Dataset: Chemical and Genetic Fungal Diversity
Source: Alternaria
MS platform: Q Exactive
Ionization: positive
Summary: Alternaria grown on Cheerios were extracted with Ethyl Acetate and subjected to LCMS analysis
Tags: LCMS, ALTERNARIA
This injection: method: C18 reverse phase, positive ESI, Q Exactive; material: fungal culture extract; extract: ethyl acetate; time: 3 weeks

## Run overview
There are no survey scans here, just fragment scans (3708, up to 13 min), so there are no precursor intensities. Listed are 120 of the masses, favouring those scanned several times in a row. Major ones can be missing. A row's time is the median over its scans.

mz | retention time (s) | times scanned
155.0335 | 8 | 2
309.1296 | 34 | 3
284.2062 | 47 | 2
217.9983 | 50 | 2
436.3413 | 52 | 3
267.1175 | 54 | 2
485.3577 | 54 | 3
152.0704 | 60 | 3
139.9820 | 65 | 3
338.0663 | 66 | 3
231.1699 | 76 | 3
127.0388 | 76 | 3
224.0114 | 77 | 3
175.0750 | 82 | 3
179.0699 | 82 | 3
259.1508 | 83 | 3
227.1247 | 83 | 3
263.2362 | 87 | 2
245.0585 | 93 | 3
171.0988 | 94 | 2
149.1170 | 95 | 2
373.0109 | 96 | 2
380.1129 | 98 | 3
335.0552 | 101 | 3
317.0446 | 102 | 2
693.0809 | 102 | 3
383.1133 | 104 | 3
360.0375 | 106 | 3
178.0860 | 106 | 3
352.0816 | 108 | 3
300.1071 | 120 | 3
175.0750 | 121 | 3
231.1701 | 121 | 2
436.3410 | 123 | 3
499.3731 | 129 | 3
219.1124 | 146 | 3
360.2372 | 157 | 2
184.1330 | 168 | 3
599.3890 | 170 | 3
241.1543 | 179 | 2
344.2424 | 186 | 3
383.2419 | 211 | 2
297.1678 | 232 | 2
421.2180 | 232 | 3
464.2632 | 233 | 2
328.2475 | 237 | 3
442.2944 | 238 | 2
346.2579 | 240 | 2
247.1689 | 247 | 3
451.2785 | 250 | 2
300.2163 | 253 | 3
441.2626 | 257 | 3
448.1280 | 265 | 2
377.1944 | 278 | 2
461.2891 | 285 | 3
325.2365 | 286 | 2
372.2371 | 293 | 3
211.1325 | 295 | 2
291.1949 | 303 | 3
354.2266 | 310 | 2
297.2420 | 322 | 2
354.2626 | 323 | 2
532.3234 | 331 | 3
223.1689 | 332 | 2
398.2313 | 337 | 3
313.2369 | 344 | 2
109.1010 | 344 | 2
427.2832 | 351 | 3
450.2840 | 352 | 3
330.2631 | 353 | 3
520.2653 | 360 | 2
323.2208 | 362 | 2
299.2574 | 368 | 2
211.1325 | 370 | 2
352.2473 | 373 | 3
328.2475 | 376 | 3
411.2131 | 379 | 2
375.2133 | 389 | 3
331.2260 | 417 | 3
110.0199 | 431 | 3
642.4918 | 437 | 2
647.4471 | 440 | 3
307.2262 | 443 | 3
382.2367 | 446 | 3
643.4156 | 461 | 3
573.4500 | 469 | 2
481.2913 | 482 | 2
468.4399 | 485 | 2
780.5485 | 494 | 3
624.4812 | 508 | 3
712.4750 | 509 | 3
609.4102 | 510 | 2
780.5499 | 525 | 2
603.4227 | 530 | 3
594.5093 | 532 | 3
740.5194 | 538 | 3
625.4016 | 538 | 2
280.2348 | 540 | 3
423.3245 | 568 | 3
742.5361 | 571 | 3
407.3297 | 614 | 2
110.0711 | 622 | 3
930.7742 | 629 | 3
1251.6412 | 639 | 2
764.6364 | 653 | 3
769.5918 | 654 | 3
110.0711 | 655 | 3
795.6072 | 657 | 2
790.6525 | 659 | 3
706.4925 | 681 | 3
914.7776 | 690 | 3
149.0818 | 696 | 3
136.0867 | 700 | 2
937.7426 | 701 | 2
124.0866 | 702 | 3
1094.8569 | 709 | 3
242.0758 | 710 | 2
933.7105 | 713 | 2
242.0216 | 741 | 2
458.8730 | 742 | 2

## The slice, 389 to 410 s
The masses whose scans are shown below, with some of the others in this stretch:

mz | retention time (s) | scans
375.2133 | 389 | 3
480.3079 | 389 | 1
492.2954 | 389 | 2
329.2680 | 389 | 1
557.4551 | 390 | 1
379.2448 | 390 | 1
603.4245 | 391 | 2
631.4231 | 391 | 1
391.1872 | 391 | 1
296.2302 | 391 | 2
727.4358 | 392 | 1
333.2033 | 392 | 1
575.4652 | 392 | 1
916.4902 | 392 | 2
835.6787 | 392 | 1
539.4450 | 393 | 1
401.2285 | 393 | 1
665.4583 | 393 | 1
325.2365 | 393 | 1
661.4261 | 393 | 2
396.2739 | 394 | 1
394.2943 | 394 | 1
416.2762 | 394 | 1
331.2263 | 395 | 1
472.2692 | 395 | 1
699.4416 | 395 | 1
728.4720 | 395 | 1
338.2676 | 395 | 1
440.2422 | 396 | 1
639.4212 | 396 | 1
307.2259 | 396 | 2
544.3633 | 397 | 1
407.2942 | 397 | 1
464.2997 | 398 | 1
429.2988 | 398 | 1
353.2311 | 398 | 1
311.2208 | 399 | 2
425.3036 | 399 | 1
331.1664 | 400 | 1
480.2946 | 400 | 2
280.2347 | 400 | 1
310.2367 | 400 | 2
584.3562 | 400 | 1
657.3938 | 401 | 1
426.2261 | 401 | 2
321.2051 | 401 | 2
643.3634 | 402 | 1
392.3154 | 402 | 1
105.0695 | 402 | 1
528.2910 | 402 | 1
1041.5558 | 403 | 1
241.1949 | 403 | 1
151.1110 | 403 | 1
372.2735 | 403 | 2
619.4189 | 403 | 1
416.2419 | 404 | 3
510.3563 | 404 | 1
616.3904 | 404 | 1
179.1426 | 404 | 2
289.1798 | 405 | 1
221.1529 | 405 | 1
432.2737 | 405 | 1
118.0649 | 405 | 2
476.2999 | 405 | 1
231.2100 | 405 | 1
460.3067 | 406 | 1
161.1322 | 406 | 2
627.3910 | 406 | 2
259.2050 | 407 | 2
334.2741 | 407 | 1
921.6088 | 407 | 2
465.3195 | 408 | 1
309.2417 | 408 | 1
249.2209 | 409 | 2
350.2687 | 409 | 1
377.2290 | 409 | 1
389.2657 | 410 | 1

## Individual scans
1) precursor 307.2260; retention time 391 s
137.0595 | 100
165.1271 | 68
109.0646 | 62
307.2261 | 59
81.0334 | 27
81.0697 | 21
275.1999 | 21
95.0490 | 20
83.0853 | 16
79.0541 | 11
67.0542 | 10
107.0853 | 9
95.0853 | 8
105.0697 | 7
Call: The ion is C19H31O3+. Confidence 1.00.
Assigned peaks:
m/z 307.2261 C19H31O3+ precursor
m/z 275.1999 C18H27O2+ (loss of CH4O)
m/z 165.1271 C11H17O+
m/z 137.0595 C8H9O2+
m/z 109.0646 C7H9O+
m/z 107.0853 C8H11+
m/z 105.0697 C8H9+
m/z 95.0853 C7H11+
m/z 95.0490 C6H7O+
m/z 83.0853 C6H11+
m/z 81.0697 C6H9+
m/z 81.0334 C5H5O+
m/z 79.0541 C6H7+
m/z 67.0542 C5H7+

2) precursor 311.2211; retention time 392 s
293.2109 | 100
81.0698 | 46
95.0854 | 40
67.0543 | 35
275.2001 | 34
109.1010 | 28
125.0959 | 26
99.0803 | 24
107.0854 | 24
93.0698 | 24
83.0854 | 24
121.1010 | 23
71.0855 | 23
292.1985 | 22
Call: The ion is C18H31O4+. Confidence 1.00.
Assigned peaks:
m/z 293.2109 C18H29O3+ (loss of H2O)
m/z 275.2001 C18H27O2+ (loss of 2 H2O)
m/z 125.0959 C8H13O+
m/z 109.1010 C8H13+
m/z 107.0854 C8H11+
m/z 99.0803 C6H11O+
m/z 95.0854 C7H11+
m/z 93.0698 C7H9+
m/z 83.0854 C6H11+
m/z 81.0698 C6H9+
m/z 71.0855 C5H11+
m/z 67.0543 C5H7+

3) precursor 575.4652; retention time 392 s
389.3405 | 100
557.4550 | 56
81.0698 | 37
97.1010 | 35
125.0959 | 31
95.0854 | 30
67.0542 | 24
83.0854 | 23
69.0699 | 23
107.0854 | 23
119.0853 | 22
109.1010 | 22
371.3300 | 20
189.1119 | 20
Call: Ion formula probably C36H63O5+. Another ion of the same compound would help confirm this. Confidence 0.63.
Assigned peaks:
m/z 557.4550 C36H61O4+ (loss of H2O)
m/z 389.3405 C26H45O2+
m/z 371.3300 C26H43O+
m/z 189.1119 C9H17O4+
m/z 125.0959 C8H13O+
m/z 119.0853 C9H11+
m/z 109.1010 C8H13+
m/z 107.0854 C8H11+
m/z 97.1010 C7H13+
m/z 95.0854 C7H11+
m/z 83.0854 C6H11+
m/z 81.0698 C6H9+
m/z 69.0699 C5H9+
m/z 67.0542 C5H7+

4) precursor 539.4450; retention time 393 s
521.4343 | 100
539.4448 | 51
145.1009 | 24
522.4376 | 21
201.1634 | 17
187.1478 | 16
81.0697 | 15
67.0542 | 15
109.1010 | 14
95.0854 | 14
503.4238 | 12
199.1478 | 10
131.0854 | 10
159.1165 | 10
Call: Ion formula probably C36H59O3+. Confidence 0.78.
Assigned peaks:
m/z 539.4448 C36H59O3+ precursor
m/z 521.4343 C36H57O2+ (loss of H2O)
m/z 503.4238 C36H55O+ (loss of 2 H2O)
m/z 201.1634 C15H21+
m/z 199.1478 C15H19+
m/z 187.1478 C14H19+
m/z 159.1165 C12H15+
m/z 145.1009 C11H13+
m/z 131.0854 C10H11+
m/z 109.1010 C8H13+
m/z 95.0854 C7H11+
m/z 81.0697 C6H9+
m/z 67.0542 C5H7+

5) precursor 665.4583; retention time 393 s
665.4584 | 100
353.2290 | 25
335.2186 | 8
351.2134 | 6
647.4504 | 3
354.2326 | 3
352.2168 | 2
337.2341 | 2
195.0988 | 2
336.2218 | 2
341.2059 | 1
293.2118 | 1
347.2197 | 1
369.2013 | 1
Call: Likely formula C36H66O9 ([M+Na]+, ion C36H66NaO9+). Confidence 0.93. Likely class: Fatty Acyls.
Assigned peaks:
m/z 665.4584 C36H66NaO9+ precursor
m/z 647.4504 C36H64NaO8+ (loss of H2O)
m/z 353.2290 C18H34NaO5+
m/z 351.2134 C18H32NaO5+
m/z 337.2341 C18H34NaO4+
m/z 335.2186 C18H32NaO4+
m/z 195.0988 C9H16NaO3+

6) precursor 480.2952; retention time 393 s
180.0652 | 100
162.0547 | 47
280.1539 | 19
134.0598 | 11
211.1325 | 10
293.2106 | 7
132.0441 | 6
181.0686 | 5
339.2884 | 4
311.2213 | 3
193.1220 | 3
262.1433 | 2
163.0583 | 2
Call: Likely formula C26H41NO7 ([M+H]+, ion C26H42NO7+). Confidence 0.82.
Assigned peaks:
m/z 339.2884 C21H39O3+
m/z 293.2106 C18H29O3+
m/z 280.1539 C15H22NO4+
m/z 211.1325 C12H19O3+
m/z 180.0652 C9H10NO3+
m/z 162.0547 C9H8NO2+
m/z 134.0598 C8H8NO+
m/z 132.0441 C8H6NO+

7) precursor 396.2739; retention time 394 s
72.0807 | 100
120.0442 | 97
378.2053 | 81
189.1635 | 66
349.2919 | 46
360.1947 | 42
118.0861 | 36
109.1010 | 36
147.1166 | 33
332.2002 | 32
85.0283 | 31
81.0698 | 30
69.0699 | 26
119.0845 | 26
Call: Ion formula probably C22H38NO5+. Confidence 0.86.
Assigned peaks:
m/z 189.1635 C14H21+
m/z 147.1166 C11H15+
m/z 119.0845 C9H11+
m/z 109.1010 C8H13+
m/z 85.0283 C4H5O2+
m/z 81.0698 C6H9+
m/z 69.0699 C5H9+

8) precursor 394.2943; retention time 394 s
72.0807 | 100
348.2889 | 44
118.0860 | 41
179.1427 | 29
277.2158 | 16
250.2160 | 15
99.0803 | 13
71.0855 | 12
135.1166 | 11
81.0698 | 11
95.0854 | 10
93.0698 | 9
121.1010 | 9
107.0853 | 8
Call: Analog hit: FA 18:3 amide of norvaline | [M+H]+ | delta +15.9949 | +O. 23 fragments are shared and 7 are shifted. That gives C23H39NO4 ([M+H]+). Most simply an extra oxygen (hydroxylated or oxidized form), position undetermined. Treat the relationship as a lead only.
Assigned peaks:
m/z 348.2889 C22H38NO2+ (loss of CH2O2)
m/z 277.2158 C18H29O2+
m/z 179.1427 C12H19O+
m/z 135.1166 C10H15+
m/z 118.0860 C5H12NO2+
m/z 107.0853 C8H11+
m/z 99.0803 C6H11O+
m/z 95.0854 C7H11+
m/z 93.0698 C7H9+
m/z 81.0698 C6H9+
m/z 72.0807 C4H10N+
m/z 71.0855 C5H11+

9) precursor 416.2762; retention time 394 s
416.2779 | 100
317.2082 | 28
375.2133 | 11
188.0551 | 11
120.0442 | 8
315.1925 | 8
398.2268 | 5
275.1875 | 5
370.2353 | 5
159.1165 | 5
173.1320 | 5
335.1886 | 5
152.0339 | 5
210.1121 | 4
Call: Likely formula C23H39NO4 ([M+Na]+, ion C23H39NNaO4+). Confidence 0.91. Likely class: Carboxylic acids and derivatives. Another ion of the same compound would help confirm this.
Assigned peaks:
m/z 416.2779 C23H39NNaO4+ precursor
m/z 370.2353 C21H33NNaO3+ (loss of C2H6O)
m/z 317.2082 C18H30NaO3+ (loss of C5H9NO)
m/z 315.1925 C18H28NaO3+
m/z 275.1875 C17H25NO2+•
m/z 210.1121 C11H16NO3+
m/z 173.1320 C13H17+
m/z 159.1165 C12H15+
m/z 152.0339 C7H6NO3+
m/z 120.0442 C7H6NO+

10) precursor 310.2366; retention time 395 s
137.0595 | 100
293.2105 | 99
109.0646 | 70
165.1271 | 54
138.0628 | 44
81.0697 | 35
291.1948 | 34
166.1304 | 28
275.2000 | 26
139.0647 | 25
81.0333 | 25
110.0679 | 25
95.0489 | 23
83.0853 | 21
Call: Likely formula C18H28O3 ([M+NH4]+, ion C18H32NO3+). Confidence 0.87.
Assigned peaks:
m/z 293.2105 C18H29O3+ (loss of NH3)
m/z 275.2000 C18H27O2+ (loss of H2O + NH3)
m/z 165.1271 C11H17O+
m/z 137.0595 C8H9O2+
m/z 109.0646 C7H9O+
m/z 95.0489 C6H7O+
m/z 83.0853 C6H11+
m/z 81.0697 C6H9+
m/z 81.0333 C5H5O+

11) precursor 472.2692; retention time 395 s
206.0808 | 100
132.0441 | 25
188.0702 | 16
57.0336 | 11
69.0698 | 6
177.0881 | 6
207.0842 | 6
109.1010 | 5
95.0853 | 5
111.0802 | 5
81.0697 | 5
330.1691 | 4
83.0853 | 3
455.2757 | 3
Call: Ion formula probably C27H38NO6+. This scan alone may not settle the call. Confidence 0.60.
Assigned peaks:
m/z 330.1691 C19H24NO4+
m/z 206.0808 C11H12NO3+
m/z 188.0702 C11H10NO2+
m/z 132.0441 C8H6NO+
m/z 111.0802 C7H11O+
m/z 109.1010 C8H13+
m/z 95.0853 C7H11+
m/z 81.0697 C6H9+
m/z 69.0698 C5H9+
m/z 57.0336 C3H5O+

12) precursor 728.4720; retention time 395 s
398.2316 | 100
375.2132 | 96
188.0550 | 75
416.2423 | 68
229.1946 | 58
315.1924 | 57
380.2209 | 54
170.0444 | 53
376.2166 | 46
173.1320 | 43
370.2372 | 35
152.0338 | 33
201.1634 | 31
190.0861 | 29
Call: Ion formula probably C42H66NO9+. Confidence 0.68.
Assigned peaks:
m/z 416.2423 C24H34NO5+
m/z 398.2316 C24H32NO4+
m/z 380.2209 C24H30NO3+
m/z 370.2372 C23H32NO3+
m/z 229.1946 C17H25+
m/z 201.1634 C15H21+
m/z 190.0861 C11H12NO2+
m/z 188.0550 C7H10NO5+
m/z 173.1320 C13H17+
m/z 170.0444 C7H8NO4+
m/z 152.0338 C7H6NO3+

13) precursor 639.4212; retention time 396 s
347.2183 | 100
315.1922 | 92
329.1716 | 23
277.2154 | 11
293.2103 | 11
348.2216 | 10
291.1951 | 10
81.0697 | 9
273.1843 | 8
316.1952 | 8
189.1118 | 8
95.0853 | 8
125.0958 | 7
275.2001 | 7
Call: Likely formula C37H60O7 ([M+Na]+, ion C37H60NaO7+). Confidence 0.77.
Assigned peaks:
m/z 347.2183 C19H32NaO4+
m/z 329.1716 C18H26NaO4+
m/z 315.1922 C18H28NaO3+
m/z 293.2103 C18H29O3+
m/z 291.1951 C18H27O3+
m/z 277.2154 C18H29O2+
m/z 275.2001 C18H27O2+
m/z 273.1843 C18H25O2+
m/z 189.1118 C9H17O4+
m/z 125.0958 C8H13O+
m/z 95.0853 C7H11+
m/z 81.0697 C6H9+

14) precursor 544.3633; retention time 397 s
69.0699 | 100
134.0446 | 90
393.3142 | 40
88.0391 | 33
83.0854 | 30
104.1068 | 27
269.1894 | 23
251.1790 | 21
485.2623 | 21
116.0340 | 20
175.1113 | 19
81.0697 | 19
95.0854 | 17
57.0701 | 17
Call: Ion formula probably C32H50NO6+. Another ion of the same compound would help confirm this. Confidence 0.67.
Assigned peaks:
m/z 393.3142 C28H41O+
m/z 269.1894 C19H25O+
m/z 251.1790 C19H23+
m/z 175.1113 C12H15O+
m/z 134.0446 C4H8NO4+
m/z 116.0340 C4H6NO3+
m/z 104.1068 C5H14NO+
m/z 95.0854 C7H11+
m/z 88.0391 C3H6NO2+
m/z 83.0854 C6H11+
m/z 81.0697 C6H9+
m/z 69.0699 C5H9+
m/z 57.0701 C4H9+

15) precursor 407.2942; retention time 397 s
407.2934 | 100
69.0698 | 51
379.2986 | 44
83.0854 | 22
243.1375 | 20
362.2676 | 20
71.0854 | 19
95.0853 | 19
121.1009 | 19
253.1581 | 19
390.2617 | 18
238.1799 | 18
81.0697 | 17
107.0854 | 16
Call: Losses from the precursor: CO to 379.2986. Small ions: 107.0854 C8H11+, 95.0853 C7H11+, 83.0854 C6H11+, 81.0697 C6H9+, 71.0854 C5H11+, 69.0698 C5H9+.

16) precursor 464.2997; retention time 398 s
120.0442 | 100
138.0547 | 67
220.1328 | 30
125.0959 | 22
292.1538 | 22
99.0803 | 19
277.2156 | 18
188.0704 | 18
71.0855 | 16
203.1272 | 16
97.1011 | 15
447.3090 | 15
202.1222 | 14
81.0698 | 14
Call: The ion is C26H42NO6+. Confidence 0.94.
Assigned peaks:
m/z 292.1538 C16H22NO4+
m/z 277.2156 C18H29O2+
m/z 220.1328 C13H18NO2+
m/z 203.1272 C10H19O4+
m/z 202.1222 C13H16NO+
m/z 188.0704 C11H10NO2+
m/z 138.0547 C7H8NO2+
m/z 125.0959 C8H13O+
m/z 120.0442 C7H6NO+
m/z 99.0803 C6H11O+
m/z 97.1011 C7H13+
m/z 81.0698 C6H9+
m/z 71.0855 C5H11+

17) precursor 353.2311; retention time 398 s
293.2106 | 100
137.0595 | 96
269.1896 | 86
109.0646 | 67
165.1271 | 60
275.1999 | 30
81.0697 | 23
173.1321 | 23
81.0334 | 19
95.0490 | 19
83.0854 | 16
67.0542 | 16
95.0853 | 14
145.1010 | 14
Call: Likely formula C20H32O5 ([M+H]+, ion C20H33O5+). Confidence 0.83.
Assigned peaks:
m/z 293.2106 C18H29O3+ (loss of C2H4O2)
m/z 275.1999 C18H27O2+ (loss of C2H6O3)
m/z 269.1896 C19H25O+
m/z 173.1321 C13H17+
m/z 165.1271 C11H17O+
m/z 145.1010 C11H13+
m/z 137.0595 C8H9O2+
m/z 109.0646 C7H9O+
m/z 95.0853 C7H11+
m/z 95.0490 C6H7O+
m/z 83.0854 C6H11+
m/z 81.0697 C6H9+
m/z 81.0334 C5H5O+
m/z 67.0542 C5H7+

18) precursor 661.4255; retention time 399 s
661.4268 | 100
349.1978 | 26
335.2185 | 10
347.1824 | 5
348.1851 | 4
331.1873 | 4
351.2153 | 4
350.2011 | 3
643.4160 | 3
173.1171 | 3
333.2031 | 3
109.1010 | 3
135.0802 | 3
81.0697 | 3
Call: Losses from the precursor: H2O to 643.4160. Small ions: 173.1171 C9H17O3+, 135.0802 C9H11O+, 109.1010 C8H13+, 81.0697 C6H9+. Formula candidates: C36H62NaO9+ 0.33.

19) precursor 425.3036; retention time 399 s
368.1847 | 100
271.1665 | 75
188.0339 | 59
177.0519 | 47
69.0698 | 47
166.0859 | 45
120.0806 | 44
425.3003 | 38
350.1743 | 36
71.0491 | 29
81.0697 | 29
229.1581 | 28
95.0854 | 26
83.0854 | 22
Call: Small ions: 120.0806 C8H10N+, 95.0854 C7H11+, 83.0854 C6H11+, 81.0697 C6H9+, 71.0491 C4H7O+, 69.0698 C5H9+.

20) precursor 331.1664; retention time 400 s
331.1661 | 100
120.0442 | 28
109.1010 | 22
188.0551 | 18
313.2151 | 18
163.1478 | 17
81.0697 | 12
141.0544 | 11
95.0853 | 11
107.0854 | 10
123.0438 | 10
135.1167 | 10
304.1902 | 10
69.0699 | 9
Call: Elutes with scan 10, and together they fit one molecule, C18H28O3, as [M+NH4]+ there and [M+K]+ here. The ion is then C18H28KO3+.
Assigned peaks:
m/z 331.1661 C18H28KO3+ precursor
m/z 163.1478 C12H19+
m/z 141.0544 C7H9O3+
m/z 135.1167 C10H15+
m/z 123.0438 C7H7O2+
m/z 109.1010 C8H13+
m/z 107.0854 C8H11+
m/z 95.0853 C7H11+
m/z 81.0697 C6H9+
m/z 69.0699 C5H9+

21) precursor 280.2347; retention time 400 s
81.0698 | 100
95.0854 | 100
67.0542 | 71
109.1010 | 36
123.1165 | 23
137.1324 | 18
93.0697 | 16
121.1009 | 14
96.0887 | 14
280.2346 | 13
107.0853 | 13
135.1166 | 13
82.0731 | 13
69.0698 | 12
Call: The ion is C18H31O2+. The selected precursor is its M+1 isotope peak. Confidence 0.98.

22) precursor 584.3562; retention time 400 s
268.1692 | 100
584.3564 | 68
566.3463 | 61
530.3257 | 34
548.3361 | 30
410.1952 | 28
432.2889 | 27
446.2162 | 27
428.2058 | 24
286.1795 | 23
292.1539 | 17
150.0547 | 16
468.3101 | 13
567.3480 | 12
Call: Ion formula probably C34H50NO7+. Confidence 0.77.
Assigned peaks:
m/z 584.3564 C34H50NO7+ precursor
m/z 566.3463 C34H48NO6+ (loss of H2O)
m/z 548.3361 C34H46NO5+ (loss of 2 H2O)
m/z 530.3257 C34H44NO4+ (loss of 3 H2O)
m/z 468.3101 C29H42NO4+
m/z 446.2162 C24H32NO7+
m/z 432.2889 C29H38NO2+
m/z 428.2058 C24H30NO6+
m/z 410.1952 C24H28NO5+
m/z 292.1539 C16H22NO4+
m/z 286.1795 C18H24NO2+
m/z 268.1692 C18H22NO+
m/z 150.0547 C8H8NO2+

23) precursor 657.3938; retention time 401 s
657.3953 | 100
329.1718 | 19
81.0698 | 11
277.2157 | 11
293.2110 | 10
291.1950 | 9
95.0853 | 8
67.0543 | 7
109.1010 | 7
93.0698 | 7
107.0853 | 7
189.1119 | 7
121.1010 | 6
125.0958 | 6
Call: Small ions: 125.0958 C8H13O+, 109.1010 C8H13+, 107.0853 C8H11+, 95.0853 C7H11+, 93.0698 C7H9+, 81.0698 C6H9+, 67.0543 C5H7+. Formula candidates: C31H62O12P+ 0.31.

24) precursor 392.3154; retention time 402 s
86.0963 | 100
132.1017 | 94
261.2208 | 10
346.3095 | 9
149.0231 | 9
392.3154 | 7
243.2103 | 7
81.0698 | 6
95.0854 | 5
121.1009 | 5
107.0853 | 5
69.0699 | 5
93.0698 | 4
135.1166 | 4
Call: Lipid FA 18:3 amide of leucine (C24H41NO3, [M+H]+), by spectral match.
Assigned peaks:
m/z 392.3154 C24H42NO3+ precursor
m/z 346.3095 C23H40NO+ (loss of CH2O2)
m/z 261.2208 C18H29O+
m/z 243.2103 C18H27+
m/z 149.0231 C8H5O3+
m/z 135.1166 C10H15+
m/z 132.1017 C6H14NO2+
m/z 107.0853 C8H11+
m/z 95.0854 C7H11+
m/z 93.0698 C7H9+
m/z 86.0963 C5H12N+
m/z 81.0698 C6H9+

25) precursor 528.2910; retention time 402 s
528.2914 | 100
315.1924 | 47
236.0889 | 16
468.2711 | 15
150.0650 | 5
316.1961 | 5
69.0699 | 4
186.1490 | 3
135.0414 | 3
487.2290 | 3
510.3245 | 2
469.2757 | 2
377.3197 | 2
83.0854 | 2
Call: Likely formula C28H43NO7 ([M+Na]+, ion C28H43NNaO7+). Confidence 0.96.
Chance of each structure for C28H43NO7 [M+Na]+:
CC(=O)OC(C)C=CC(=O)NC1CC(C)C(CC=C(C)C=CC2OC(C)(C)CC3(CO3)C2O)OC1C: 13%
something else: 87%
Assigned peaks:
m/z 528.2914 C28H43NNaO7+ precursor
m/z 468.2711 C26H39NNaO5+ (loss of C2H4O2)
m/z 315.1924 C18H28NaO3+
m/z 236.0889 C10H15NNaO4+
m/z 186.1490 C10H20NO2+
m/z 135.0414 C6H8NaO2+
m/z 69.0699 C5H9+

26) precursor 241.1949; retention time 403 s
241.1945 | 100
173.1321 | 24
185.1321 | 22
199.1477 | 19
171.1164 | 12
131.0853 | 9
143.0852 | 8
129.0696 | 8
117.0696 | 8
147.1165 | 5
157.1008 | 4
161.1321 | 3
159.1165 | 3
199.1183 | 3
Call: The ion is C18H25+. Confidence 0.99.
Assigned peaks:
m/z 241.1945 C18H25+ precursor
m/z 199.1477 C15H19+ (loss of C3H6)
m/z 185.1321 C14H17+ (loss of C4H8)
m/z 173.1321 C13H17+ (loss of C5H8)
m/z 171.1164 C13H15+ (loss of C5H10)
m/z 161.1321 C12H17+ (loss of C6H8)
m/z 159.1165 C12H15+ (loss of C6H10)
m/z 157.1008 C12H13+ (loss of C6H12)
m/z 147.1165 C11H15+ (loss of C7H10)
m/z 143.0852 C11H11+ (loss of C7H14)
m/z 131.0853 C10H11+
m/z 129.0696 C10H9+
m/z 117.0696 C9H9+

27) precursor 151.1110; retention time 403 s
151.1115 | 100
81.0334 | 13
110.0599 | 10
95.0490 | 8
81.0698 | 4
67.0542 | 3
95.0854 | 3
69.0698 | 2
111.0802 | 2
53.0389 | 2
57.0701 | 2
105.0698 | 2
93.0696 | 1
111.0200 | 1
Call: The ion is C10H15O+. Confidence 1.00.
Assigned peaks:
m/z 151.1115 C10H15O+ precursor
m/z 111.0802 C7H11O+ (loss of C3H4)
m/z 105.0698 C8H9+ (loss of C2H6O)
m/z 95.0854 C7H11+ (loss of C3H4O)
m/z 95.0490 C6H7O+ (loss of C4H8)
m/z 93.0696 C7H9+ (loss of C3H6O)
m/z 81.0698 C6H9+ (loss of C4H6O)
m/z 81.0334 C5H5O+ (loss of C5H10)
m/z 69.0698 C5H9+ (loss of C5H6O)
m/z 67.0542 C5H7+ (loss of C5H8O)
m/z 57.0701 C4H9+ (loss of C6H6O)
m/z 53.0389 C4H5+ (loss of C6H10O)

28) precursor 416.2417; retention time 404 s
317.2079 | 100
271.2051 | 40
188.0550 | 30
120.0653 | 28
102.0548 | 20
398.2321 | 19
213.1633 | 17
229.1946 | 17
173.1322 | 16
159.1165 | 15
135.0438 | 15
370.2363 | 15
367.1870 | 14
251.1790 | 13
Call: Likely formula C24H33NO5 ([M+H]+, ion C24H34NO5+). This scan alone may not settle the call. Confidence 0.75.
Assigned peaks:
m/z 398.2321 C24H32NO4+ (loss of H2O)
m/z 370.2363 C23H32NO3+ (loss of CH2O2)
m/z 271.2051 C19H27O+
m/z 251.1790 C19H23+
m/z 229.1946 C17H25+
m/z 213.1633 C16H21+
m/z 188.0550 C7H10NO5+
m/z 173.1322 C13H17+
m/z 159.1165 C12H15+
m/z 135.0438 C8H7O2+
m/z 120.0653 C4H10NO3+
m/z 102.0548 C4H8NO2+

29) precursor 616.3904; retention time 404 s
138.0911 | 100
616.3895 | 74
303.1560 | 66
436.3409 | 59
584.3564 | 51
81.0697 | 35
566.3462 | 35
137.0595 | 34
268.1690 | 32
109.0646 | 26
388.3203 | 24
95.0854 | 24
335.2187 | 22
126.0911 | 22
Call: Small ions: 138.0911 C8H12NO+, 137.0595 C8H9O2+, 126.0911 C7H12NO+, 109.0646 C7H9O+, 95.0854 C7H11+, 81.0697 C6H9+.

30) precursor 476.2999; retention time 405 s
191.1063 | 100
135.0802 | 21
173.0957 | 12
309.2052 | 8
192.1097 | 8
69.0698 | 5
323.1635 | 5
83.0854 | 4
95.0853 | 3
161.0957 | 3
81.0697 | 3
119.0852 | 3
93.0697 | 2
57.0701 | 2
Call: The ion is C27H42NO6+. Confidence 1.00.
Assigned peaks:
m/z 309.2052 C18H29O4+
m/z 191.1063 C12H15O2+
m/z 173.0957 C12H13O+
m/z 135.0802 C9H11O+
m/z 69.0698 C5H9+

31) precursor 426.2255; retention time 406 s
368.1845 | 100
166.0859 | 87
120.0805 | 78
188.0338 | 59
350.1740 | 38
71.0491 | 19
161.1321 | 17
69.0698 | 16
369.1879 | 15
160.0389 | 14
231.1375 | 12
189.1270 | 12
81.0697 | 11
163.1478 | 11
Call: Ion formula probably C25H32NO5+. Confidence 0.63.
Assigned peaks:
m/z 368.1845 C22H26NO4+ (loss of C3H6O)
m/z 350.1740 C22H24NO3+ (loss of C3H8O2)
m/z 231.1375 C15H19O2+
m/z 189.1270 C13H17O+
m/z 188.0338 C10H6NO3+
m/z 166.0859 C9H12NO2+
m/z 163.1478 C12H19+
m/z 161.1321 C12H17+
m/z 160.0389 C9H6NO2+
m/z 120.0805 C8H10N+
m/z 81.0697 C6H9+
m/z 71.0491 C4H7O+
m/z 69.0698 C5H9+

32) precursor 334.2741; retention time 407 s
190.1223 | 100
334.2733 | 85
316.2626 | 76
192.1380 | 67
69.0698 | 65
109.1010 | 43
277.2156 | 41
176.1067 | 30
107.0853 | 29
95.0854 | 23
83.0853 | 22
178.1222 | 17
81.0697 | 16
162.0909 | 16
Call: Likely formula C21H35NO2 ([M+H]+, ion C21H36NO2+). Confidence 0.83.
Assigned peaks:
m/z 334.2733 C21H36NO2+ precursor
m/z 316.2626 C21H34NO+ (loss of H2O)
m/z 277.2156 C18H29O2+ (loss of C3H7N)
m/z 192.1380 C12H18NO+
m/z 190.1223 C12H16NO+
m/z 178.1222 C11H16NO+
m/z 176.1067 C11H14NO+
m/z 162.0909 C10H12NO+
m/z 109.1010 C8H13+
m/z 107.0853 C8H11+
m/z 95.0854 C7H11+
m/z 83.0853 C6H11+
m/z 81.0697 C6H9+
m/z 69.0698 C5H9+

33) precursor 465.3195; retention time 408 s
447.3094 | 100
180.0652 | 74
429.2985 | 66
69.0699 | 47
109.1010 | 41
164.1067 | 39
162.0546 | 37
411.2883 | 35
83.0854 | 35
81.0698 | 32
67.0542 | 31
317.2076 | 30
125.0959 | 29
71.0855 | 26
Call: Tentatively Ecdysone, CC(C(O)CCC(C)(C)O)C1CCC2(O)C3=CC(=O)C4CC(O)C(O)CC4(C)C3CCC12C (C27H44O6, [M+H]+). Confidence 0.58.
Chance of each structure for C27H44O6 [M+H]+:
Ecdysone, CC(C(O)CCC(C)(C)O)C1CCC2(O)C3=CC(=O)C4CC(O)C(O)CC4(C)C3CCC12C: 58%
Ponasterone A, CC(C)CCC(O)C(C)(O)C1CCC2(O)C3=CC(=O)C4CC(O)C(O)CC4(C)C3CCC12C: 15%
something else: 27%
Assigned peaks:
m/z 447.3094 C27H43O5+ (loss of H2O)
m/z 429.2985 C27H41O4+ (loss of 2 H2O)
m/z 411.2883 C27H39O3+ (loss of 3 H2O)
m/z 125.0959 C8H13O+
m/z 109.1010 C8H13+
m/z 83.0854 C6H11+
m/z 81.0698 C6H9+
m/z 71.0855 C5H11+
m/z 69.0699 C5H9+
m/z 67.0542 C5H7+

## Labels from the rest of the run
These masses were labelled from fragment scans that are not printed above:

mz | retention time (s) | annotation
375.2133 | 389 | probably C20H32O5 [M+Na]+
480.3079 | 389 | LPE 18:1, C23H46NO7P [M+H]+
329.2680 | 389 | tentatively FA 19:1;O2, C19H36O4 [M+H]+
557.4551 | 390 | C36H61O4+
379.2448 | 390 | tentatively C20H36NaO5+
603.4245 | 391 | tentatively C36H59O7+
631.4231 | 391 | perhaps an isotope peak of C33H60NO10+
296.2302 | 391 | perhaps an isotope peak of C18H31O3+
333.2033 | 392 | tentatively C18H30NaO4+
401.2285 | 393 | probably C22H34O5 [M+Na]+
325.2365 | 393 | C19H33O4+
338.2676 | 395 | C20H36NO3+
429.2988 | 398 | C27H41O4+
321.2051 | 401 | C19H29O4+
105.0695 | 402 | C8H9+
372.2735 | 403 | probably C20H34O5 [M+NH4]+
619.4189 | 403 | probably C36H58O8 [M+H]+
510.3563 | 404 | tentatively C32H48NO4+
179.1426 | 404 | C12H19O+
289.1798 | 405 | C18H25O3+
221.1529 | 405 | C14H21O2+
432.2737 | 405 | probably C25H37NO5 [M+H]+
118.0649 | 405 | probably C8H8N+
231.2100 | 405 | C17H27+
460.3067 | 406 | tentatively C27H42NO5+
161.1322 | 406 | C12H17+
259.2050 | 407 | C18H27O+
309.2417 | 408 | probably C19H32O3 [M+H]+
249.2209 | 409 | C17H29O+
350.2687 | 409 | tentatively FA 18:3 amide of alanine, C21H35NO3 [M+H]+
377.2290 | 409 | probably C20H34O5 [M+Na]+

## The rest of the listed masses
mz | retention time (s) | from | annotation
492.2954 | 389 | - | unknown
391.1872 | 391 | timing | probably [M+K]+ of the molecule that gives 375.2133 (C20H32O5)
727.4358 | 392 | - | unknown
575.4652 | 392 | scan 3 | tentatively C36H63O5+
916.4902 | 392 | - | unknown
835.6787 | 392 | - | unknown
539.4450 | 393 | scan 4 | tentatively C36H59O3+
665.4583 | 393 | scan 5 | probably C36H66O9 [M+Na]+
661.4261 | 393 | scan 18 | unknown
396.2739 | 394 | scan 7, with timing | probably [M+NH4]+ of the molecule that gives 401.2285 (C22H34O5)
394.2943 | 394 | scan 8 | probably C23H39NO4 [M+H]+
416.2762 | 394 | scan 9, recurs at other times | probably C23H39NO4 [M+Na]+ (perhaps background, or a peak's tail)
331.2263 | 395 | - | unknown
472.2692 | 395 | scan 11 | tentatively C27H38NO6+
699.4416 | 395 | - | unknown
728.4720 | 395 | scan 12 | tentatively C42H66NO9+
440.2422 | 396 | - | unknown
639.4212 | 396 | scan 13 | probably C37H60O7 [M+Na]+
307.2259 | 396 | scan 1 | C19H31O3+
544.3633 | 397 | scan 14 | tentatively C32H50NO6+
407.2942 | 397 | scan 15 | unknown
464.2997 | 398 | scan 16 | C26H42NO6+
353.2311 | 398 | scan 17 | probably C20H32O5 [M+H]+
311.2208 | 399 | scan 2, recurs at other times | C18H31O4+ (perhaps background, or a peak's tail)
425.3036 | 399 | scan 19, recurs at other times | unknown (perhaps background, or a peak's tail)
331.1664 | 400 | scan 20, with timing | probably [M+K]+ of the molecule that gives 310.2367 (C18H28O3)
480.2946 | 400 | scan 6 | probably C26H41NO7 [M+H]+
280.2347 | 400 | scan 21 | perhaps an isotope peak of C18H31O2+
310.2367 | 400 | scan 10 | probably C18H28O3 [M+NH4]+
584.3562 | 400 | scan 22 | tentatively C34H50NO7+
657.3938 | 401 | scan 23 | unknown
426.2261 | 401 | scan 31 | tentatively C25H32NO5+
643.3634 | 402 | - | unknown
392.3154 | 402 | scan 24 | putatively FA 18:3 amide of leucine, C24H41NO3 [M+H]+
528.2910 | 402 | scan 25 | probably C28H43NO7 [M+Na]+
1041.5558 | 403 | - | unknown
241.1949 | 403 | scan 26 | C18H25+
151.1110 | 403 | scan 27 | C10H15O+
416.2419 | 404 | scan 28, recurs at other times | probably C24H33NO5 [M+H]+ (perhaps background, or a peak's tail)
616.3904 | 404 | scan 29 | unknown
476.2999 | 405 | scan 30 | C27H42NO6+
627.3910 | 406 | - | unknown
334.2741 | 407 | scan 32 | probably C21H35NO2 [M+H]+
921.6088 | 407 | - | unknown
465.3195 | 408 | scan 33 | tentatively Ecdysone, C27H44O6 [M+H]+
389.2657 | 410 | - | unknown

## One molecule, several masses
- At 389 s, 2 masses probably come from one molecule, C20H32O5: 375.2133 [M+Na]+ and 391.1872 [M+K]+.
- At 393 s, 2 masses probably come from one molecule, C22H34O5: 401.2285 [M+Na]+ and 396.2739 [M+NH4]+.
- At 400 s, 2 masses probably come from one molecule, C18H28O3: 310.2367 [M+NH4]+ and 331.1664 [M+K]+.